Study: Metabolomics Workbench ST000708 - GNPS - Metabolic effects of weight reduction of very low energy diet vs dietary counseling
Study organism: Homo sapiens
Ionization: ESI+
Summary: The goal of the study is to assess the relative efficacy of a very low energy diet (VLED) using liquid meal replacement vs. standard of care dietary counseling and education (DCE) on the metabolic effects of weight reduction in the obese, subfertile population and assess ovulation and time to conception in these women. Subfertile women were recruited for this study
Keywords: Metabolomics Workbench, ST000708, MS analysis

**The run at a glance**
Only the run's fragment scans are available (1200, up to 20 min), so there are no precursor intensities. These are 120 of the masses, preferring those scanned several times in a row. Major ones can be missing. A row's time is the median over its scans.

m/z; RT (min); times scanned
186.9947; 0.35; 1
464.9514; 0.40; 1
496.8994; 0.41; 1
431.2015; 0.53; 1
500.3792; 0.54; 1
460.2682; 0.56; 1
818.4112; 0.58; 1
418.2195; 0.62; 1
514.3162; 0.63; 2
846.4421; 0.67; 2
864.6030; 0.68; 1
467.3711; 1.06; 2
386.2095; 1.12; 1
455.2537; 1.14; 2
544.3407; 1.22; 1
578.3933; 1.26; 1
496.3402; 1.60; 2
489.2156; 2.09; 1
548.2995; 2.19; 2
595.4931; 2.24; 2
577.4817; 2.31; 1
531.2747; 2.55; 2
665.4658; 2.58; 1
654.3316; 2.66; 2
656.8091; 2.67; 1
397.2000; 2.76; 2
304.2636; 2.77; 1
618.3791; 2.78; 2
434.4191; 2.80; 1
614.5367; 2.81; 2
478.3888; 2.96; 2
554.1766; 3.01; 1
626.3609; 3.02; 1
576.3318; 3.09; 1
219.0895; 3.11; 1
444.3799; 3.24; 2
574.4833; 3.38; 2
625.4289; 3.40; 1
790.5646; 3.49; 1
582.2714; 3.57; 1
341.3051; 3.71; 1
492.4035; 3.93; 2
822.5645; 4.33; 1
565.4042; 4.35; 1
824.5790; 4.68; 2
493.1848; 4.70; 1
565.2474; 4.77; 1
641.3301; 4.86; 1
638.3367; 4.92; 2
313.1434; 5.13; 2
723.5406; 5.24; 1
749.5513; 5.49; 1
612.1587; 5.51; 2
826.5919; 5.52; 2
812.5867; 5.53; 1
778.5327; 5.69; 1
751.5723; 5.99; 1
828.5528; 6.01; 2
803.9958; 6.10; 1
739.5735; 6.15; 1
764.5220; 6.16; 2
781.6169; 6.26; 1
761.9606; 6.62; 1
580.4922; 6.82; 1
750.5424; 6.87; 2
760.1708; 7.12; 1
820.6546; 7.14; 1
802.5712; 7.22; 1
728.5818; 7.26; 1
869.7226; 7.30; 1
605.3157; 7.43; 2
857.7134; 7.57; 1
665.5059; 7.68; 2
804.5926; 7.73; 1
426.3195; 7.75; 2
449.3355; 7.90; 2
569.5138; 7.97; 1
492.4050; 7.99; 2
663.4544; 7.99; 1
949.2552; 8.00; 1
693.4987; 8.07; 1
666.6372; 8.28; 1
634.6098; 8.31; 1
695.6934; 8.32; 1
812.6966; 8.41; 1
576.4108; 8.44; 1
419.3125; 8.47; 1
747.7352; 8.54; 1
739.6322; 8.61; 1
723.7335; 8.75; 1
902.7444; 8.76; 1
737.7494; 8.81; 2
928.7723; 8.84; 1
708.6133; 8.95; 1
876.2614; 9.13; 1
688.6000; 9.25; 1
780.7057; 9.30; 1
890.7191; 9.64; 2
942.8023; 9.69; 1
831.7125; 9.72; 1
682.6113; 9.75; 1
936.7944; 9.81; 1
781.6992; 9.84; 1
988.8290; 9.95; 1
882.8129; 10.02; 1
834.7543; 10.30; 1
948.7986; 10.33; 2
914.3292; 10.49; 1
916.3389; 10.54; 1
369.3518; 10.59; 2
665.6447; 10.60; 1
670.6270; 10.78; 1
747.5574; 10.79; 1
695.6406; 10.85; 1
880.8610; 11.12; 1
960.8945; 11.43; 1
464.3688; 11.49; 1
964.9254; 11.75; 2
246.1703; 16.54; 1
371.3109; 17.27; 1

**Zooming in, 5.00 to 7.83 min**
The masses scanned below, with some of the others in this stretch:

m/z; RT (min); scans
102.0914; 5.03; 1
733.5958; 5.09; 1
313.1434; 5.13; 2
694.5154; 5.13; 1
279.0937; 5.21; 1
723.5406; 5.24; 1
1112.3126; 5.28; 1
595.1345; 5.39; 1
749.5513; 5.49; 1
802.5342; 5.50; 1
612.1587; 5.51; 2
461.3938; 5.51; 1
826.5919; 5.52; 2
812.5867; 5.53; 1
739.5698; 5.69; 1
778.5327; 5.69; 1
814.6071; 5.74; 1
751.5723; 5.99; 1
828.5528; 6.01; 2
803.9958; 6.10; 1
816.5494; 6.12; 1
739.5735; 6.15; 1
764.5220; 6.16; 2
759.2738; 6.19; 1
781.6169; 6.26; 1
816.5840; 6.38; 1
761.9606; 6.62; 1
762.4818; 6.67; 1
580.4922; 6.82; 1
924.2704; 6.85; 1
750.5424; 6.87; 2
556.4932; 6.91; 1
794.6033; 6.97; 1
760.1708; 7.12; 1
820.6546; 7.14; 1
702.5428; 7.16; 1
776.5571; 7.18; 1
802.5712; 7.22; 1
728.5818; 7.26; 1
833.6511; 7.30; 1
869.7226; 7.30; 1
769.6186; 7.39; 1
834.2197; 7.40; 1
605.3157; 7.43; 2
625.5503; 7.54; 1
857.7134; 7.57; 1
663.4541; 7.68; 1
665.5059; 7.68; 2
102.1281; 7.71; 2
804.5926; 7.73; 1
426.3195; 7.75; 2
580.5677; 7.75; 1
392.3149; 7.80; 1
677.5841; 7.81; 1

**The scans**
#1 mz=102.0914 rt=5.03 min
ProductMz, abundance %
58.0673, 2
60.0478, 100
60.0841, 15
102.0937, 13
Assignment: Best ion formula, uncertain: C5H12NO+. Some main peaks are unassigned, so the spectrum may be mixed.

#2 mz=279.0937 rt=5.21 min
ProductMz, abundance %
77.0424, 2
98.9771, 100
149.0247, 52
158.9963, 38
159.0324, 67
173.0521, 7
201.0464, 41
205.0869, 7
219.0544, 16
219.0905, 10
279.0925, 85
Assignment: The ion is C18H16OP+. Some main peaks are unassigned, so the spectrum may be mixed.

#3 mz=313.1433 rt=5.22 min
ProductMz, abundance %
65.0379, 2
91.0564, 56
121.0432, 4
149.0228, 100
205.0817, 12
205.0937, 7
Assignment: Likely Benzyl butyl phthalate, CCCCOC(=O)c1ccccc1C(=O)OCc1ccccc1 or a close isomer (C19H20O4, [M+H]+). Confidence 0.80. Likely class: Benzene and substituted derivatives. A better scan would help confirm this.
Annotated peaks: 149.0228: C8H5O3+

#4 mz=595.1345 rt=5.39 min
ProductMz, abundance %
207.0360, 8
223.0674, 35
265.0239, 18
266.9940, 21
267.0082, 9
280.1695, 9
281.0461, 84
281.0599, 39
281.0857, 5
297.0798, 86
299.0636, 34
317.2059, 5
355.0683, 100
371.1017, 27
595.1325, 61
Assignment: Reads as siloxane background ion. Confidence 0.95.

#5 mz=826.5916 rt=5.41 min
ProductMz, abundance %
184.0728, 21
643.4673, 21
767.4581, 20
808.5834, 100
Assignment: A weak lead: PC 38:4;O, C46H84NO9P, [M+H]+. A better scan would help confirm this. Confidence 0.59.
Annotated peaks: 184.0728: C5H15NO4P+ | 643.4673: C36H68O7P+ | 808.5834: C46H83NO8P+

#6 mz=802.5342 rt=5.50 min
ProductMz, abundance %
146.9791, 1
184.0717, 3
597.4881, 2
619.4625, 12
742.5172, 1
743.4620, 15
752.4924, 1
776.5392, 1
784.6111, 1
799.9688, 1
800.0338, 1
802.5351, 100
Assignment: Probably PC 36:5, C44H78NO8P, as [M+Na]+. Confidence 0.85.
Annotated peaks: 743.4620: C41H69NaO8P+ | 802.5351: precursor

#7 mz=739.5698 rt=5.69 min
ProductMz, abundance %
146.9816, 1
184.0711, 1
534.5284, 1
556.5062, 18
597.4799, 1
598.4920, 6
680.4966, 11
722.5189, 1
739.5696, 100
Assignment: C40H81N2NaO6P+; most likely C40H81N2O6P as [M+Na]+. No structure assigned. Confidence 0.86.
Annotated peaks: 146.9816: C2H5NaO4P+ | 598.4920: C33H70NNaO4P+ | 680.4966: C37H72NNaO6P+ | 739.5696: precursor

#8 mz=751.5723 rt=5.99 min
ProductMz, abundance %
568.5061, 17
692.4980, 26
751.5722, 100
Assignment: [M+Na]+ of SM 36:2;O2, C41H81N2O6P. Confidence 0.96.
Annotated peaks: 692.4980: C38H72NNaO6P+ | 751.5722: precursor

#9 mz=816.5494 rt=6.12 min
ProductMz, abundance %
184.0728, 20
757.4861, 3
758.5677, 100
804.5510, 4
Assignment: Best ion formula, uncertain: C45H80NNaO8P+.

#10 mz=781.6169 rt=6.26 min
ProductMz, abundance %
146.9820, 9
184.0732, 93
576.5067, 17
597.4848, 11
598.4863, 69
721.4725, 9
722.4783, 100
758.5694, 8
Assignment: The ion is C45H86N2O6P+. Confidence 0.97. Likely class: Sphingolipids.
Annotated peaks: 184.0732: C5H15NO4P+

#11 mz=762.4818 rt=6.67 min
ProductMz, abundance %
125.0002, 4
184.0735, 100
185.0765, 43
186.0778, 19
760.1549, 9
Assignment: Probably PE O-36:5, C41H74NO7P, as [M+K]+. This ion alone may not settle the call. Confidence 0.75.

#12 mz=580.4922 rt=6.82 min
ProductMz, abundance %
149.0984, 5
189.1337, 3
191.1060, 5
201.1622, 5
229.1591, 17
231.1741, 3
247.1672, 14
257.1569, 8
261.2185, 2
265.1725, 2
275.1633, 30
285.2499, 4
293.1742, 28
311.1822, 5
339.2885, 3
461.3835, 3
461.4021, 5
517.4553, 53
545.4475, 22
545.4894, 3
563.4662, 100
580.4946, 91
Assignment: Best ion formula, uncertain: C35H66NO5+. This ion alone may not settle the call. Confidence 0.67.
Annotated peaks: 191.1060: C12H15O2+ | 229.1591: C16H21O+ | 275.1633: C17H23O3+ | 293.1742: C17H25O4+ | 563.4662: C35H63O5+ | 580.4946: precursor

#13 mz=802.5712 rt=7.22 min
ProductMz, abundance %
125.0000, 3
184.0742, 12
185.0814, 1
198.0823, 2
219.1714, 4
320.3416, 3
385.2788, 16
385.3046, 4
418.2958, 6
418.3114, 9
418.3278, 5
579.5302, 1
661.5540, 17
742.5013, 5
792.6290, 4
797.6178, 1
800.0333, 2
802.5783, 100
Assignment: The ion is C47H81NO7P+. Confidence 0.99. Likely class: Glycerophospholipids.
Annotated peaks: 125.0000: C2H6O4P+ | 184.0742: C5H15NO4P+ | 185.0814: C9H13O4+ | 385.2788: C28H35N+• | 418.2958: C25H40NO4+ | 418.3114: C29H40NO+ | 802.5783: precursor

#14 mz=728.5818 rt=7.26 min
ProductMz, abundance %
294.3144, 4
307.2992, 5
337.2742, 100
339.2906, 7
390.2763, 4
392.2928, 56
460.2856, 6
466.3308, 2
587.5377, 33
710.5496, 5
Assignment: Tentative formulas, best first: C45H78NO6+ 0.70. If right, neutral C45H74O6, [M+NH4]+. Assuming C45H78NO6+: peaks explained: 587.5377 C39H71O3+, 339.2906 C21H39O3+, 337.2742 C21H37O3+, 307.2992 C21H39O+, 294.3144 C20H40N+.

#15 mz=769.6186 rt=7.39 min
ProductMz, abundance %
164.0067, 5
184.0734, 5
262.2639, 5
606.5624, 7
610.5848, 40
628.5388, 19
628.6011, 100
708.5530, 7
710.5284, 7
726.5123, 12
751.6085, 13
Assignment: A weak lead: PE-Cer 42:3;O2, C44H85N2O6P, [M+H]+. Confidence 0.55.
Annotated peaks: 184.0734: C5H15NO4P+ | 606.5624: C42H72NO+ | 628.6011: C42H78NO2+ | 751.6085: C44H84N2O5P+

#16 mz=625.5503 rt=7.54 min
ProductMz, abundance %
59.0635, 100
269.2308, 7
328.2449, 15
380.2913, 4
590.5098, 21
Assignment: The ion is C37H73N2O5+. This ion alone may not settle the call.

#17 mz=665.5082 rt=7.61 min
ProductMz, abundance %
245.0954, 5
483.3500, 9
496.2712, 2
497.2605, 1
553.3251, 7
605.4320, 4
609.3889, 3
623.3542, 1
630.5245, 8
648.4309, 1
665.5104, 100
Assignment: The ion is C41H70NaO5+. This ion alone may not settle the call.

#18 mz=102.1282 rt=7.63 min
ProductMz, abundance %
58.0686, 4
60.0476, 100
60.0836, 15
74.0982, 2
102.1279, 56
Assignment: Best ion formula, uncertain: C6H16N+. Some main peaks are unassigned, so the spectrum may be mixed.

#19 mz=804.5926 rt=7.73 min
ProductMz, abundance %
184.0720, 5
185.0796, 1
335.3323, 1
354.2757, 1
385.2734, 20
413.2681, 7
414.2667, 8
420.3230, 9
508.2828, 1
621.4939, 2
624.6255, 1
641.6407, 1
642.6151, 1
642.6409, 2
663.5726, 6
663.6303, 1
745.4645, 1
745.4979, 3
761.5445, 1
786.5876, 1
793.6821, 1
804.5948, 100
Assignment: Best ion formula, uncertain: C47H83NO7P+. Confidence 0.86. Likely class: Glycerophospholipids. A better scan would help confirm this.
Annotated peaks: 335.3323: C23H43O+ | 354.2757: C17H41NO4P+ | 420.3230: C22H47NO4P+ | 508.2828: C27H43NO6P+ | 642.6151: C43H80NO2+ | 663.5726: C45H75O3+ | 761.5445: C45H78O7P+ | 804.5948: precursor

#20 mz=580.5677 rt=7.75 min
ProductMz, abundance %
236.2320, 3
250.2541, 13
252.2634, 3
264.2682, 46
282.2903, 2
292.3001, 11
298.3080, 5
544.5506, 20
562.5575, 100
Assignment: A weak lead: Cer 37:1;O2, C37H73NO3, [M+H]+. Confidence 0.69.
Annotated peaks: 250.2541: C17H32N+ | 264.2682: C18H34N+ | 292.3001: C20H38N+ | 562.5575: C37H72NO2+

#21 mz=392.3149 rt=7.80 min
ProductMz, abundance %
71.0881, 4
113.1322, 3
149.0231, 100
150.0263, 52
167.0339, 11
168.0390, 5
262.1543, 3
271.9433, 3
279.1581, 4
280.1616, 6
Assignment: Best ion formula, uncertain: C24H42NO3+. The call may need more than this one scan. Confidence 0.66.
Annotated peaks: 149.0231: C8H5O3+

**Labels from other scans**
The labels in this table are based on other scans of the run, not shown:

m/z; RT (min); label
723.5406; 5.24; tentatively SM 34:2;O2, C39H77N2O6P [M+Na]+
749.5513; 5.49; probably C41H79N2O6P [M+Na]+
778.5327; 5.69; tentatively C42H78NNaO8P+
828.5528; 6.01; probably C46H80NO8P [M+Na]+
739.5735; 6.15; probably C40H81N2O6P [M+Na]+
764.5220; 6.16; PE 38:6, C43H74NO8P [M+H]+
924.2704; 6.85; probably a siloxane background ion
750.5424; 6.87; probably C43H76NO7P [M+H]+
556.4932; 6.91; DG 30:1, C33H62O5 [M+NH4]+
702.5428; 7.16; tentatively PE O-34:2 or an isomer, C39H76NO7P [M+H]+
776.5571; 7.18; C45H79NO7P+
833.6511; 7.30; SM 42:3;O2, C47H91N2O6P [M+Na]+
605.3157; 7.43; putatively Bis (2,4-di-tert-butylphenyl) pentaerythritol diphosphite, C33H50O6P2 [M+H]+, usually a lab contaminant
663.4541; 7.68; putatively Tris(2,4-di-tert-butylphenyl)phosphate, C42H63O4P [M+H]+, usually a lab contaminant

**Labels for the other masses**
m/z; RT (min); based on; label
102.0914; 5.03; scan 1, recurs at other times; tentatively C5H12NO+ (the spectrum may be mixed) (perhaps background, or a peak's tail)
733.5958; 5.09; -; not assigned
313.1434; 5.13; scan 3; likely Benzyl butyl phthalate or an isomer, C19H20O4 [M+H]+, usually a lab contaminant
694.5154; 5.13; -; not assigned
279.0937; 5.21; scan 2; probably C18H16OP+ (the spectrum may be mixed)
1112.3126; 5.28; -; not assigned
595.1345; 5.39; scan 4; probably a siloxane background ion
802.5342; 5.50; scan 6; likely PC 36:5, C44H78NO8P [M+Na]+
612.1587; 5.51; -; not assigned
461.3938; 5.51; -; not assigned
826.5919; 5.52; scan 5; tentatively PC 38:4;O, C46H84NO9P [M+H]+
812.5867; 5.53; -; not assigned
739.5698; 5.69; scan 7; probably C40H81N2O6P [M+Na]+
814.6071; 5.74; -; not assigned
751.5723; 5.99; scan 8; SM 36:2;O2, C41H81N2O6P [M+Na]+
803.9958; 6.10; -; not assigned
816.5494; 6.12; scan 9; tentatively C45H80NNaO8P+
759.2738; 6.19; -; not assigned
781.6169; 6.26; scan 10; C45H86N2O6P+
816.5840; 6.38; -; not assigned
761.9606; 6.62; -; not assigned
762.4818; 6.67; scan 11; likely PE O-36:5, C41H74NO7P [M+K]+
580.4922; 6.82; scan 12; tentatively C35H66NO5+
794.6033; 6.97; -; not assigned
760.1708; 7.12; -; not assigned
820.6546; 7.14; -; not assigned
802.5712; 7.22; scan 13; C47H81NO7P+
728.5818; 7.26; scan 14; not assigned
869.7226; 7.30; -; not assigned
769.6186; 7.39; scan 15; tentatively PE-Cer 42:3;O2, C44H85N2O6P [M+H]+
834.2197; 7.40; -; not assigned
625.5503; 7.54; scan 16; probably C37H73N2O5+
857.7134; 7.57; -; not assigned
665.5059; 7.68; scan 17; probably C41H70NaO5+
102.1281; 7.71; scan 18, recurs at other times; tentatively C6H16N+ (the spectrum may be mixed) (perhaps background, or a peak's tail)
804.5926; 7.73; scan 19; tentatively C47H83NO7P+
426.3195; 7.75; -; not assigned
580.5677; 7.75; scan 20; tentatively Cer 37:1;O2, C37H73NO3 [M+H]+
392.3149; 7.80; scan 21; tentatively C24H42NO3+
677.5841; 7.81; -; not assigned